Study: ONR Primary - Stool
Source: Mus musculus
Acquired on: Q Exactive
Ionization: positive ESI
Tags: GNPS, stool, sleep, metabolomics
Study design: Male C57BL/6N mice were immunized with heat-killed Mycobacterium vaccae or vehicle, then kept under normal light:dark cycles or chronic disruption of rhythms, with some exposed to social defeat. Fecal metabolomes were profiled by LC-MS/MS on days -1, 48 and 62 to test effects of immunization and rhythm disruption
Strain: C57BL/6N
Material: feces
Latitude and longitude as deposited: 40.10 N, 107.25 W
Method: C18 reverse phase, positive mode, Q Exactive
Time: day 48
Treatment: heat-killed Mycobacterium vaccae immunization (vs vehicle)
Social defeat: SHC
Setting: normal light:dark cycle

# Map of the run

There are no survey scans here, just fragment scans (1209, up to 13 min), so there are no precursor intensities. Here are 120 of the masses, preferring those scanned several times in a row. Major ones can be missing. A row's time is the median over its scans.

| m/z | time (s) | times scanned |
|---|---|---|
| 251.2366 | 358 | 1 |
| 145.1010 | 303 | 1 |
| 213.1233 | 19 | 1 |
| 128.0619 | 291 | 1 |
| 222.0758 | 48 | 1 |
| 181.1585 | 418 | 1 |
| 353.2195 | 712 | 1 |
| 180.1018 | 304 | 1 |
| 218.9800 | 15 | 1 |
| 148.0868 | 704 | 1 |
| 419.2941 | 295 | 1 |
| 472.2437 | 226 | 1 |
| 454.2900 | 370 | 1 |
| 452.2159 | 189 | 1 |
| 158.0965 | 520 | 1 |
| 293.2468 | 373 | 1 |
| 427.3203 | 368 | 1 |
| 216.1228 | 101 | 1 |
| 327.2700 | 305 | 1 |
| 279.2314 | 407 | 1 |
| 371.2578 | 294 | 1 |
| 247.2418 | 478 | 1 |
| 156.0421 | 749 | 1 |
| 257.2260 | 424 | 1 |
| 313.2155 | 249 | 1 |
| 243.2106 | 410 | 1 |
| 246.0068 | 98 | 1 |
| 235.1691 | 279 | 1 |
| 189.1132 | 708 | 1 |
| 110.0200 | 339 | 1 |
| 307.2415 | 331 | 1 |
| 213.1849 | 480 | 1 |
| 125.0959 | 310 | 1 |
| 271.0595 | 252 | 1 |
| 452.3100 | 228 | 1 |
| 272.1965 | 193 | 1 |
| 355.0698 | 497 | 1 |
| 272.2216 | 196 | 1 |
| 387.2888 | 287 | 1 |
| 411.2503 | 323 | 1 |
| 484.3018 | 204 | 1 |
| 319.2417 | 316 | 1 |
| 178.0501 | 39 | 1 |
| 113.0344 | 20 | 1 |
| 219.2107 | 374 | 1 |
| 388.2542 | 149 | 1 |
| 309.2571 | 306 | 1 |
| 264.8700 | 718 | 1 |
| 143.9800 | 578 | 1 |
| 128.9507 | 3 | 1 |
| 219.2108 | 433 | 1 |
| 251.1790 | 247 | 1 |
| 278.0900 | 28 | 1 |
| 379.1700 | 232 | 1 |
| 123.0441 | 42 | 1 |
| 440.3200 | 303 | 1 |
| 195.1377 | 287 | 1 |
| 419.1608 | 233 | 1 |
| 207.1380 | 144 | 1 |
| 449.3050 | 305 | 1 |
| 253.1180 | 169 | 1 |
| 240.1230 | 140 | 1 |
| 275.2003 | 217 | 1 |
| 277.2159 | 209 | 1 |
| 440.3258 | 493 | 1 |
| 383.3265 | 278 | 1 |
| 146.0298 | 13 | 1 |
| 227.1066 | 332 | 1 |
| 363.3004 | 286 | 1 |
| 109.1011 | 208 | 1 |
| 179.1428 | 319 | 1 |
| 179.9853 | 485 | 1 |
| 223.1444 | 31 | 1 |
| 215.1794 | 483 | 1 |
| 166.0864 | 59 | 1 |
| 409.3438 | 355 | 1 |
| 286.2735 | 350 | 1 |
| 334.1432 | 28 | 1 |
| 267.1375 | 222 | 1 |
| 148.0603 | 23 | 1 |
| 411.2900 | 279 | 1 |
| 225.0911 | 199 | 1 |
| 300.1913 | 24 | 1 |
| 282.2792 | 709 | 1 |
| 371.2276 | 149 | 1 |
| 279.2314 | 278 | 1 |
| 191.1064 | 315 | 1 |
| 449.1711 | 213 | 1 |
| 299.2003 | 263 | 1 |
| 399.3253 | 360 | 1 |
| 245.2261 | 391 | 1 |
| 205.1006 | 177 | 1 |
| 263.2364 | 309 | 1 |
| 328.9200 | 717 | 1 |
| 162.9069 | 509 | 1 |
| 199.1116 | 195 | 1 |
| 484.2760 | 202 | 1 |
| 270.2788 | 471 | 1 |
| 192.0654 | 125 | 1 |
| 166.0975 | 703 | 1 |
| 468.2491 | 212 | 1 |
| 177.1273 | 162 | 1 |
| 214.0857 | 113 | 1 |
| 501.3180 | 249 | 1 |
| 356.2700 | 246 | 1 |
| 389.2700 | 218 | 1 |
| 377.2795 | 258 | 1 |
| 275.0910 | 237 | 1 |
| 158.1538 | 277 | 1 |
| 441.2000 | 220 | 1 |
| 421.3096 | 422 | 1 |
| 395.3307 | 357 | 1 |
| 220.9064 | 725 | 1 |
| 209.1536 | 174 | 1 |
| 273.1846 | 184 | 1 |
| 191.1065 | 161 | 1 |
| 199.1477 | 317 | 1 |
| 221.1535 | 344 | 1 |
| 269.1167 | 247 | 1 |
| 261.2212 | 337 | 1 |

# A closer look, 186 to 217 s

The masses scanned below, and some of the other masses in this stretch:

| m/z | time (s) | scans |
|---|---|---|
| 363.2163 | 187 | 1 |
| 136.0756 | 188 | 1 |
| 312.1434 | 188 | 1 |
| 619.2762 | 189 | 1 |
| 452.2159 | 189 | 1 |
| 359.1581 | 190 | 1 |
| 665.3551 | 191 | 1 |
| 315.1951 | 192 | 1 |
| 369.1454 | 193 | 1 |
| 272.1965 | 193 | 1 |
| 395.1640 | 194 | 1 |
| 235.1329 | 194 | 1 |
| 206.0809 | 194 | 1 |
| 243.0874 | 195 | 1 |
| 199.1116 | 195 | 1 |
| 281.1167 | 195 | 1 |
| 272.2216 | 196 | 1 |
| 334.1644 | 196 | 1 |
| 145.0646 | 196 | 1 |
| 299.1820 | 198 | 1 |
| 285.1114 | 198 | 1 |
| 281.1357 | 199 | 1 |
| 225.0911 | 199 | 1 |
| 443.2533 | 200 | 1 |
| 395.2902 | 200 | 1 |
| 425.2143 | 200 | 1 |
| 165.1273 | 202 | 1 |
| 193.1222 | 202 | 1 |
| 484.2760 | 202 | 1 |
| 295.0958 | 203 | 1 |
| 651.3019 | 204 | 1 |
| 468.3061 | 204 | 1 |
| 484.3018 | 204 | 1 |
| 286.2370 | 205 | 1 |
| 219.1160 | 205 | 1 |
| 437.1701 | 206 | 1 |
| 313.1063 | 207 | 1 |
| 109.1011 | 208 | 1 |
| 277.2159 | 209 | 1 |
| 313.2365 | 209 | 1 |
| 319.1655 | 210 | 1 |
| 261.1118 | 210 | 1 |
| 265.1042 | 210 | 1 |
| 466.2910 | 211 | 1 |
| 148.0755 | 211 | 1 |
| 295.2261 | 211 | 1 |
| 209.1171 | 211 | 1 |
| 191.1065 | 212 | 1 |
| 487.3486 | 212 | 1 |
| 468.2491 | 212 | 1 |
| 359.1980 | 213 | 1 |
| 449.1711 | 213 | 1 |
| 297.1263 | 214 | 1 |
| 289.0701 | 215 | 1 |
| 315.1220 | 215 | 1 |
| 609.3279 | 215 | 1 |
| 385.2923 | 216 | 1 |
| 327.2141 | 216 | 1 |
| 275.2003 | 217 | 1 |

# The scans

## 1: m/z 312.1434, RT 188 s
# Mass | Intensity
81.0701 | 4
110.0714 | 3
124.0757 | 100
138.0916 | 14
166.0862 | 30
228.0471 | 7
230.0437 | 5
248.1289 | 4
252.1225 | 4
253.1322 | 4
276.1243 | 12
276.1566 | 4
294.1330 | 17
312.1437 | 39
Ion formula C15H22NO6+; adduct and structure open.
Assigned peaks:
  312.1437: precursor
  294.1330: C15H20NO5+ loss of H2O
  252.1225: C13H18NO4+ loss of C2H4O2
  248.1289: C14H18NO3+ loss of CH2O2 + H2O
  166.0862: C9H12NO2+
  138.0916: C8H12NO+
  124.0757: C7H10NO+
  81.0701: C6H9+

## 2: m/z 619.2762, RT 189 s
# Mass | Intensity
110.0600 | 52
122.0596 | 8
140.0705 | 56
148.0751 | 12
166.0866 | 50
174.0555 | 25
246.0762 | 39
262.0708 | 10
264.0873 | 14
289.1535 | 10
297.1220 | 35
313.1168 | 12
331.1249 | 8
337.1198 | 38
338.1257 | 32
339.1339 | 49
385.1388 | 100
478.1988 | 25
C33H39N4O8+; most likely C33H38N4O8 as [M+H]+. No structure assigned. Class: Tetrapyrroles and derivatives.
Assigned peaks:
  385.1388: C20H21N2O6+
  339.1339: C19H19N2O4+
  338.1257: C19H18N2O4+•
  337.1198: C22H15N3O+•
  331.1249: C12H19N4O7+
  313.1168: C14H19NO7+•
  289.1535: C16H21N2O3+
  264.0873: C13H14NO5+
  262.0708: C13H12NO5+
  246.0762: C13H12NO4+
  174.0555: C10H8NO2+
  166.0866: C9H12NO2+
  148.0751: C9H10NO+
  140.0705: C7H10NO2+
  122.0596: C7H8NO+
  110.0600: C6H8NO+

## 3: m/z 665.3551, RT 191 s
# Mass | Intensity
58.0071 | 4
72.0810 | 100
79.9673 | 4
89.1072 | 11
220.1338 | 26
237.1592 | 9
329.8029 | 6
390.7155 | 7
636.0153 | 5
Low-mass fragments fit 89.1072 C4H13N2+, 72.0810 C4H10N+.

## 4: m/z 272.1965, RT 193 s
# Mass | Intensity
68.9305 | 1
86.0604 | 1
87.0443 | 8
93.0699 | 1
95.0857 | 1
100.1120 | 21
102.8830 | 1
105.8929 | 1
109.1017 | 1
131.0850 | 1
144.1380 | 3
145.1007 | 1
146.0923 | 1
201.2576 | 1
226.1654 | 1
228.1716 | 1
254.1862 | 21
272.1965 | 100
Ion formula probably C13H26N3O3+.
Assigned peaks:
  272.1965: precursor
  254.1862: C13H24N3O2+ loss of H2O
  228.1716: C11H22N3O2+ loss of C2H4O
  146.0923: C5H12N3O2+
  145.1007: C11H13+
  144.1380: C8H18NO+
  131.0850: C10H11+
  100.1120: C6H14N+
  87.0443: C4H7O2+

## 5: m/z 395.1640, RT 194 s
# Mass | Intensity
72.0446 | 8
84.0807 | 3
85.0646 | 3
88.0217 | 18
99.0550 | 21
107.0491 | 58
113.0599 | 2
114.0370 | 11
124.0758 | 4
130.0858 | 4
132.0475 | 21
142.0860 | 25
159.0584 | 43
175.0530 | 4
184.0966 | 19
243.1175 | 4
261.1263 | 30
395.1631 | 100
Ion formula C19H27N2O5S+; adduct and structure open.
Assigned peaks:
  395.1631: precursor
  261.1263: C11H21N2O3S+
  184.0966: C9H14NO3+
  175.0530: C6H11N2O2S+
  159.0584: C6H11N2OS+
  142.0860: C7H12NO2+
  132.0475: C5H10NOS+
  130.0858: C6H12NO2+
  124.0758: C7H10NO+
  114.0370: C5H8NS+
  113.0599: C6H9O2+
  107.0491: C7H7O+
  99.0550: C4H7N2O+
  88.0217: C3H6NS+
  85.0646: C5H9O+
  84.0807: C5H10N+
  72.0446: C3H6NO+

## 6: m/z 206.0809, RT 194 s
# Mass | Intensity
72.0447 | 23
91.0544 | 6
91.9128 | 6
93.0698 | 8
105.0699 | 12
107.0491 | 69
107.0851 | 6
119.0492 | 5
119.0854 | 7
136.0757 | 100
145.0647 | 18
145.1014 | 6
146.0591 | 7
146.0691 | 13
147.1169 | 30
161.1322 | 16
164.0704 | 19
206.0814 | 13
Ion formula C11H12NO3+; adduct and structure open.
Assigned peaks:
  206.0814: precursor
  164.0704: C9H10NO2+ loss of C2H2O
  146.0591: C9H8NO+ loss of C2H4O2
  145.0647: C10H9O+ loss of CH3NO2
  136.0757: C8H10NO+ loss of C3H2O2
  119.0854: C9H11+ loss of C2HNO3
  119.0492: C8H7O+ loss of C3H5NO2
  107.0851: C8H11+ loss of C3HNO3
  107.0491: C7H7O+ loss of C4H5NO2
  105.0699: C8H9+
  93.0698: C7H9+
  91.0544: C7H7+
  72.0447: C3H6NO+

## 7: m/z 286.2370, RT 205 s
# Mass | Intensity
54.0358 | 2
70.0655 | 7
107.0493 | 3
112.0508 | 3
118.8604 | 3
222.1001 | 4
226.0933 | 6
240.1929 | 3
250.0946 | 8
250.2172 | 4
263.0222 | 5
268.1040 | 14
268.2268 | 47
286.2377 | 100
C16H32NO3+; most likely C16H31NO3 as [M+H]+. No structure assigned.
Assigned peaks:
  286.2377: precursor
  268.2268: C16H30NO2+ loss of H2O
  250.2172: C16H28NO+ loss of 2 H2O
  107.0493: C7H7O+
  70.0655: C4H8N+
Chance of each structure for C16H31NO3 [M+H]+:
  CC1NC(CCCCCCCCCC(=O)O)CCC1O (in silico) (16%)
  10-hydroxy-11-piperidin-1-ylundecanoic acid, O=C(O)CCCCCCCCC(O)CN1CCCCC1 (7%)
  something else (77%)

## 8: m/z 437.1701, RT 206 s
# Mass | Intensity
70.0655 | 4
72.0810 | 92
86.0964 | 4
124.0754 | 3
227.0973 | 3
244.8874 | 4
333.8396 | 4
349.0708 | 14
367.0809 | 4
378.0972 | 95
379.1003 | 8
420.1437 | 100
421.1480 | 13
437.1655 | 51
Neutral losses: NH3 to 420.1437, C3H9N to 378.0972. Ranked ion formulas (unconfirmed): C24H25N2O6+, score 0.64; C16H29N4O8S+, score 0.26. If C24H25N2O6+: assigned product ions: 420.1437 C24H22NO6+, 378.0972 C21H16NO6+, 349.0708 C20H13O6+, 86.0964 C5H12N+, 72.0810 C4H10N+, 70.0655 C4H8N+.

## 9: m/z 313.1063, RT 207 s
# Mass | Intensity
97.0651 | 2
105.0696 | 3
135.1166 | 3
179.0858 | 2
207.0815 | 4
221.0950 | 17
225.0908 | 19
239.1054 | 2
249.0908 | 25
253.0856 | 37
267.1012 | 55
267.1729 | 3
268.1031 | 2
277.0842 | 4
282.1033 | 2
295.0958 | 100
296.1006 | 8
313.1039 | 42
C18H17O5+; most likely C18H16O5 as [M+H]+. No structure assigned.
Assigned peaks:
  313.1039: precursor
  295.0958: C18H15O4+ loss of H2O
  267.1012: C17H15O3+ loss of CH2O2
  253.0856: C16H13O3+ loss of C2H4O2
  249.0908: C17H13O2+ loss of CH2O2 + H2O
  225.0908: C15H13O2+ loss of C3H4O3

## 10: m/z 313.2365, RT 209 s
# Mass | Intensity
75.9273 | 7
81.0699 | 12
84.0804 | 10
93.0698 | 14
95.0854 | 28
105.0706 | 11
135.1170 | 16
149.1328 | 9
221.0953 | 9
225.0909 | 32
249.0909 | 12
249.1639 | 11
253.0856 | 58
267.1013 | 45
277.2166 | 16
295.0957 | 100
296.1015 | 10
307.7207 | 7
Ion formula probably C18H33O4+. Another ion of the same compound would help confirm this. Some main peaks are unassigned, so the spectrum may be mixed.

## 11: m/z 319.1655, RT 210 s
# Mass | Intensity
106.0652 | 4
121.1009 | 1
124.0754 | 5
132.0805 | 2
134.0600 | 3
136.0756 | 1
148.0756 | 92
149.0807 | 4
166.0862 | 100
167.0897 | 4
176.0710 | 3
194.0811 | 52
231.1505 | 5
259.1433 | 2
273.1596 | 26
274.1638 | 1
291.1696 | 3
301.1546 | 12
C17H23N2O4+; most likely C17H22N2O4 as [M+H]+. No structure assigned.
Assigned peaks:
  301.1546: C17H21N2O3+ loss of H2O
  273.1596: C16H21N2O2+ loss of CH2O2
  194.0811: C10H12NO3+
  166.0862: C9H12NO2+
  148.0756: C9H10NO+
  124.0754: C7H10NO+

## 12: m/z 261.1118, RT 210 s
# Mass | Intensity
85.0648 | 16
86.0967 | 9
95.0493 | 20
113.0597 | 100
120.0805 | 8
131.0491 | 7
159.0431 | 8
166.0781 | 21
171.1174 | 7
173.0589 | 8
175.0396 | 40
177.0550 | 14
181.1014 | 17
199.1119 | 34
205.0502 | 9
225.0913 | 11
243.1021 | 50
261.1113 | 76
Ion formula C15H17O4+; adduct and structure open.
Assigned peaks:
  261.1113: precursor
  243.1021: C15H15O3+ loss of H2O
  225.0913: C15H13O2+ loss of 2 H2O
  205.0502: C11H9O4+ loss of C4H8
  199.1119: C14H15O+ loss of CH2O3
  181.1014: C14H13+ loss of CH4O4
  177.0550: C10H9O3+ loss of C5H8O
  175.0396: C10H7O3+ loss of C5H10O
  173.0589: C11H9O2+ loss of C4H8O2
  171.1174: C13H15+ loss of C2H2O4
  166.0781: C13H10+•
  159.0431: C10H7O2+
  131.0491: C9H7O+
  113.0597: C6H9O2+
  95.0493: C6H7O+
  85.0648: C5H9O+

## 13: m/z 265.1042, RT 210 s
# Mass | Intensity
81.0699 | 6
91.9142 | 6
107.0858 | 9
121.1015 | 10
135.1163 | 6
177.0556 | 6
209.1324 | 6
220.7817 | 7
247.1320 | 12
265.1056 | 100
Ion formula probably C12H18NaO5+. This scan alone may not settle the call.
Assigned peaks:
  265.1056: precursor
  177.0556: C10H9O3+
  135.1163: C10H15+
  121.1015: C9H13+
  107.0858: C8H11+
  81.0699: C6H9+

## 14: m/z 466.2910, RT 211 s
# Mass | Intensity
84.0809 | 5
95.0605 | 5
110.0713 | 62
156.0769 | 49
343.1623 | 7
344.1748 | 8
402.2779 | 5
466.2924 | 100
Ion formula probably C24H40N3O6+. Class: Carboxylic acids and derivatives.
Assigned peaks:
  466.2924: precursor
  156.0769: C6H10N3O2+
  110.0713: C5H8N3+
  95.0605: C5H7N2+
  84.0809: C5H10N+

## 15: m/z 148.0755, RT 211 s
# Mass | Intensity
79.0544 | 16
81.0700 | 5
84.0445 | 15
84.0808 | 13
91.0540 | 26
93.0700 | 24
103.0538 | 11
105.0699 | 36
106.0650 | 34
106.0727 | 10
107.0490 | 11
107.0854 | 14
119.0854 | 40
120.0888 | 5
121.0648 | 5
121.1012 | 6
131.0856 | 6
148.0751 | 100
Ion formula C9H10NO+; adduct and structure open.
Assigned peaks:
  148.0751: precursor
  121.0648: C8H9O+ loss of HCN
  107.0490: C7H7O+ loss of C2H3N
  106.0650: C7H8N+ loss of C2H2O
  105.0699: C8H9+ loss of HNCO
  103.0538: C8H7+ loss of CH3NO
  93.0700: C7H9+ loss of C2HNO
  91.0540: C7H7+ loss of C2H3NO
  84.0445: C4H6NO+ loss of C5H4
  81.0700: C6H9+ loss of C3HNO
  79.0544: C6H7+ loss of C3H3NO

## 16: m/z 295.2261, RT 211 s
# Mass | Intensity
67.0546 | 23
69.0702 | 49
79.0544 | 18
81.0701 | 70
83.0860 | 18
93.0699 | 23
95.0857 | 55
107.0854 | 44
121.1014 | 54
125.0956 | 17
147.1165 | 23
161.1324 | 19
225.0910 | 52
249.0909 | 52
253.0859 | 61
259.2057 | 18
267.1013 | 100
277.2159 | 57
Ion formula C18H31O3+; adduct and structure open.
Assigned peaks:
  277.2159: C18H29O2+ loss of H2O
  259.2057: C18H27O+ loss of 2 H2O
  161.1324: C12H17+
  147.1165: C11H15+
  125.0956: C8H13O+
  121.1014: C9H13+
  107.0854: C8H11+
  95.0857: C7H11+
  93.0699: C7H9+
  83.0860: C6H11+
  81.0701: C6H9+
  79.0544: C6H7+
  69.0702: C5H9+
  67.0546: C5H7+

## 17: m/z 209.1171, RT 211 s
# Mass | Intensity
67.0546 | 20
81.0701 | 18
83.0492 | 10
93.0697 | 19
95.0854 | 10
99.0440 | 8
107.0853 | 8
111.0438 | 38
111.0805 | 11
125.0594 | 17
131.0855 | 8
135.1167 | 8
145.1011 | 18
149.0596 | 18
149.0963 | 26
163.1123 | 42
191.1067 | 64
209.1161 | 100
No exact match. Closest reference: 5-(6-Methyl-6-hydroxyheptyl)furan-2(5H)-one, CC(C)(O)CCCCCC1C=CC(=O)O1 ([M+H-H2O]+ 195.1380), shifted by +13.9793 (+O -H2). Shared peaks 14, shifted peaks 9. That gives C12H17O3+. Treat the relationship as a lead only.
Assigned peaks:
  209.1161: precursor
  191.1067: C12H15O2+ loss of H2O
  163.1123: C11H15O+ loss of CH2O2
  149.0963: C10H13O+ loss of C2H4O2
  149.0596: C9H9O2+ loss of C3H8O
  135.1167: C10H15+ loss of C2H2O3
  131.0855: C10H11+ loss of C2H6O3
  125.0594: C7H9O2+ loss of C5H8O
  111.0805: C7H11O+ loss of C5H6O2
  111.0438: C6H7O2+ loss of C6H10O
  107.0853: C8H11+
  99.0440: C5H7O2+
  95.0854: C7H11+
  93.0697: C7H9+
  83.0492: C5H7O+
  81.0701: C6H9+
  67.0546: C5H7+

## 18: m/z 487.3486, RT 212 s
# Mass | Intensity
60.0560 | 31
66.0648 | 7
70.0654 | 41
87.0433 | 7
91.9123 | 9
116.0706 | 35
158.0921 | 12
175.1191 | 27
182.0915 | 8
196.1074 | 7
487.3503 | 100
Low-mass fragments fit 158.0921 C6H12N3O2+, 116.0706 C5H10NO2+, 70.0654 C4H8N+. Often a marker: 70.0654 (proline immonium); isomers are possible. Ranked ion formulas (unconfirmed): C24H47N4O6+, score 0.21.

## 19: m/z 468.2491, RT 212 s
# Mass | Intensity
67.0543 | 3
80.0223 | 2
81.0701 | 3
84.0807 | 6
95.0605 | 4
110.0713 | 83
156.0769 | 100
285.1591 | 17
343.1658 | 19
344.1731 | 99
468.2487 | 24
Ranked ion formulas (unconfirmed): C26H34N3O5+, score 0.82. The first would be C26H33N3O5 as [M+H]+. If C26H34N3O5+: fragments: 343.1658 C19H23N2O4+, 285.1591 C17H21N2O2+, 156.0769 C6H10N3O2+, 110.0713 C5H8N3+, 95.0605 C5H7N2+, 84.0807 C5H10N+.

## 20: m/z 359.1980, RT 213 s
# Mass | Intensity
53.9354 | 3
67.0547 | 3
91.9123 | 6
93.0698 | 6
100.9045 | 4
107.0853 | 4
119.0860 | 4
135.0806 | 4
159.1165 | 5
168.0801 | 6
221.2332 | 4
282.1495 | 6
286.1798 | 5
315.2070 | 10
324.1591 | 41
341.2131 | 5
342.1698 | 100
Low-mass fragments fit 159.1165 C12H15+, 93.0698 C7H9+.

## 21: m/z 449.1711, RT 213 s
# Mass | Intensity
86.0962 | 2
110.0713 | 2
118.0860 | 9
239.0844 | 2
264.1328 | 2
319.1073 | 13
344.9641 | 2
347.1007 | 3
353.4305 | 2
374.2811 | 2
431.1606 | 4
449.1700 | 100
Neutral losses: H2O to 431.1606. Low-mass fragments fit 118.0860 C5H12NO2+, 110.0713 C5H8N3+, 86.0962 C5H12N+. Often a marker: 110.0713 (histidine immonium), 86.0962 (leucine or isoleucine immonium); isomers are possible.

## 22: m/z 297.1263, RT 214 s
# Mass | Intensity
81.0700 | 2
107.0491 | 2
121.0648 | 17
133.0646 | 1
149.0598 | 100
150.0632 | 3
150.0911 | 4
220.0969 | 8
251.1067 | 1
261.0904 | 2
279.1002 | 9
Ion formula probably C14H21N2O3S+.
Assigned peaks:
  220.0969: C12H14NO3+ loss of C2H7NS
  149.0598: C9H9O2+
  121.0648: C8H9O+

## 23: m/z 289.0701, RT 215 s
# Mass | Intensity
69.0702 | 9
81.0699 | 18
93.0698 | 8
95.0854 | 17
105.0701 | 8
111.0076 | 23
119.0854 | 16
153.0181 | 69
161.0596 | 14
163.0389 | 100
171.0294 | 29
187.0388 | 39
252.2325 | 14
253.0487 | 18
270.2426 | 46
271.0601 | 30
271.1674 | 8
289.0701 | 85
[M+H]+ of C15H12O6; a weak lead is 2',3,4,4',6'-pentahydroxychalcone, O=C(C=Cc1ccc(O)c(O)c1)c1c(O)cc(O)cc1O or something close to it.
Assigned peaks:
  289.0701: precursor
  271.0601: C15H11O5+ loss of H2O
  253.0487: C15H9O4+ loss of 2 H2O
  187.0388: C11H7O3+
  171.0294: C7H7O5+
  163.0389: C9H7O3+
  161.0596: C10H9O2+
  153.0181: C7H5O4+
  111.0076: C5H3O3+
  105.0701: C8H9+
  93.0698: C7H9+
Chance of each structure for C15H12O6 [M+H]+:
  2',3,4,4',6'-pentahydroxychalcone, O=C(C=Cc1ccc(O)c(O)c1)c1c(O)cc(O)cc1O (17%)
  Eriodictyol, O=C1CC(c2ccc(O)c(O)c2)Oc2cc(O)cc(O)c21 (7%)
  O=C(C=Cc1ccc(O)cc1O)c1c(O)cc(O)cc1O (3%)
  something else (73%)

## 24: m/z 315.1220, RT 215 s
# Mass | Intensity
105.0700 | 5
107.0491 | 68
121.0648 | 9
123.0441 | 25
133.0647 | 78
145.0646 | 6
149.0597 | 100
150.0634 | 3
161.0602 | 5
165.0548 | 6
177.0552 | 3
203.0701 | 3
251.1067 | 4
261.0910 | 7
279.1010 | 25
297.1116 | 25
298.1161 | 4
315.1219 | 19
C18H19O5+; most likely C18H18O5 as [M+H]+. No structure assigned. Class: Furanoid lignans.
Assigned peaks:
  315.1219: precursor
  297.1116: C18H17O4+ loss of H2O
  279.1010: C18H15O3+ loss of 2 H2O
  261.0910: C18H13O2+ loss of 3 H2O
  251.1067: C17H15O2+ loss of CH2O2 + H2O
  165.0548: C9H9O3+
  161.0602: C10H9O2+
  149.0597: C9H9O2+
  145.0646: C10H9O+
  133.0647: C9H9O+
  123.0441: C7H7O2+
  121.0648: C8H9O+
  107.0491: C7H7O+
  105.0700: C8H9+
Chance of each structure for C18H18O5 [M+H]+:
  5-Hydroxyenterolactone, O=C1OCC(Cc2cccc(O)c2)C1Cc1cc(O)cc(O)c1 (26%)
  4'-Hydroxyenterolactone, O=C1OCC(Cc2ccc(O)c(O)c2)C1Cc1cccc(O)c1 (10%)
  4-Hydroxyenterolactone, O=C1OCC(Cc2cccc(O)c2)C1Cc1ccc(O)c(O)c1 (8%)
  6'-Hydroxyenterolactone, O=C1OCC(Cc2cc(O)ccc2O)C1Cc1cccc(O)c1 (4%)
  6-Hydroxyenterolactone, O=C1OCC(Cc2cccc(O)c2)C1Cc1cc(O)ccc1O (4%)
  something else (48%)

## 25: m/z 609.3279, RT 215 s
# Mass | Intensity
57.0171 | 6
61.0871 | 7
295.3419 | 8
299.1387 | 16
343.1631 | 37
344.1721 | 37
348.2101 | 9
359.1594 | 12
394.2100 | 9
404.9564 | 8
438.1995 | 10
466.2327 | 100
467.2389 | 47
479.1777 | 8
C33H45N4O7+; most likely C33H44N4O7 as [M+H]+. No structure assigned. Class: Tetrapyrroles and derivatives.
Assigned peaks:
  466.2327: C26H32N3O5+
  359.1594: C19H23N2O5+
  344.1721: C19H24N2O4+•
  343.1631: C16H25NO7+•
  299.1387: C17H19N2O3+

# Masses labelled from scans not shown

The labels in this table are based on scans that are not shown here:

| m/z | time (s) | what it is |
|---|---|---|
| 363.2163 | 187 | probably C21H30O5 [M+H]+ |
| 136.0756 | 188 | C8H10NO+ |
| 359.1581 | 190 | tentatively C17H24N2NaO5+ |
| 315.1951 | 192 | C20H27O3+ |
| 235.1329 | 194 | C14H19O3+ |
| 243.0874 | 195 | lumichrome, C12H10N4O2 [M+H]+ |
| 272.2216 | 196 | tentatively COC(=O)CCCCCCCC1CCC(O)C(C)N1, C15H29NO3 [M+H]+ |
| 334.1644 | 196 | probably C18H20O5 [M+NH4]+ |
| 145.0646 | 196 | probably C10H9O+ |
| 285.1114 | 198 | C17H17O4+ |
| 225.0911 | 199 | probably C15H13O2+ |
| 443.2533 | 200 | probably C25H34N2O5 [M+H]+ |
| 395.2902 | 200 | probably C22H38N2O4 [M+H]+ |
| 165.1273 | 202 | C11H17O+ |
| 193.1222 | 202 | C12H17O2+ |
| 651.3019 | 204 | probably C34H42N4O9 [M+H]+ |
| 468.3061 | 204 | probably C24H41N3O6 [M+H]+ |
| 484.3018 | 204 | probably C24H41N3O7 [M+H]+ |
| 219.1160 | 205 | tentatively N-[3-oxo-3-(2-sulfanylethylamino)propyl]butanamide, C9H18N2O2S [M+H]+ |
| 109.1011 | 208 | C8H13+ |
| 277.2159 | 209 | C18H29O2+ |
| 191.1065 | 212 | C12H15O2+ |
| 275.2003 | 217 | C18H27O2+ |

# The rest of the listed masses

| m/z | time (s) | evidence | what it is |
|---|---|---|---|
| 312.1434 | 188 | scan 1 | C15H22NO6+ |
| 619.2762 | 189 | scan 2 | probably C33H38N4O8 [M+H]+ |
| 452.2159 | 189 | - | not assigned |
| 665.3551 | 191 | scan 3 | not assigned |
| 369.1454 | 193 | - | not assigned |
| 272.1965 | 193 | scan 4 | tentatively C13H26N3O3+ |
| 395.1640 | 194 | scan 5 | C19H27N2O5S+ |
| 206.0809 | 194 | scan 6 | C11H12NO3+ |
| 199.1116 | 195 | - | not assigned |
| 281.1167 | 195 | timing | probably [M+H-2H2O]+ of the molecule that gives 334.1644 (C18H20O5) |
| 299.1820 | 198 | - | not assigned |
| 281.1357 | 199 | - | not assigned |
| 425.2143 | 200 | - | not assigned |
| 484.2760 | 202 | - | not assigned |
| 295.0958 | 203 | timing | probably [M+H-H2O]+ of the molecule that gives 313.1063 (C18H16O5) |
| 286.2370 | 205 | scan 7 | probably C16H31NO3 [M+H]+ |
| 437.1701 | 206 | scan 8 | not assigned |
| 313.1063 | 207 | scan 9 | probably C18H16O5 [M+H]+ |
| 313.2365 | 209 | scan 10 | tentatively C18H33O4+ (the spectrum may be mixed) |
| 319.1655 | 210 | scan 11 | probably C17H22N2O4 [M+H]+ |
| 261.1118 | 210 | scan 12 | C15H17O4+ |
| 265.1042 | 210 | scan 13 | tentatively C12H18NaO5+ |
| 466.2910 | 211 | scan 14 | tentatively C24H40N3O6+ |
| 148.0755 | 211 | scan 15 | C9H10NO+ |
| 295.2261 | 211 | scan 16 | C18H31O3+ |
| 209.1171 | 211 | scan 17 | C12H17O3+ |
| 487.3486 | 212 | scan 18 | not assigned |
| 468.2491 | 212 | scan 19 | not assigned |
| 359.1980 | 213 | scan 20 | not assigned |
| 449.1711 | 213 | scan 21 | not assigned |
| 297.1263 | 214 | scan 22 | tentatively C14H21N2O3S+ |
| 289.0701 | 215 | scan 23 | tentatively 2',3,4,4',6'-pentahydroxychalcone or an isomer, C15H12O6 [M+H]+ |
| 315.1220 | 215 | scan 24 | probably C18H18O5 [M+H]+ |
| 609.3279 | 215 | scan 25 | probably C33H44N4O7 [M+H]+ |
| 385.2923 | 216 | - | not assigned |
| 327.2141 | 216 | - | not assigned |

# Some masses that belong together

- At 196 s, 2 masses probably come from one molecule, C18H20O5: 334.1644 [M+NH4]+ and 281.1167 [M+H-2H2O]+.
- At 207 s, 2 masses probably come from one molecule, C18H16O5: 313.1063 [M+H]+ and 295.0958 [M+H-H2O]+.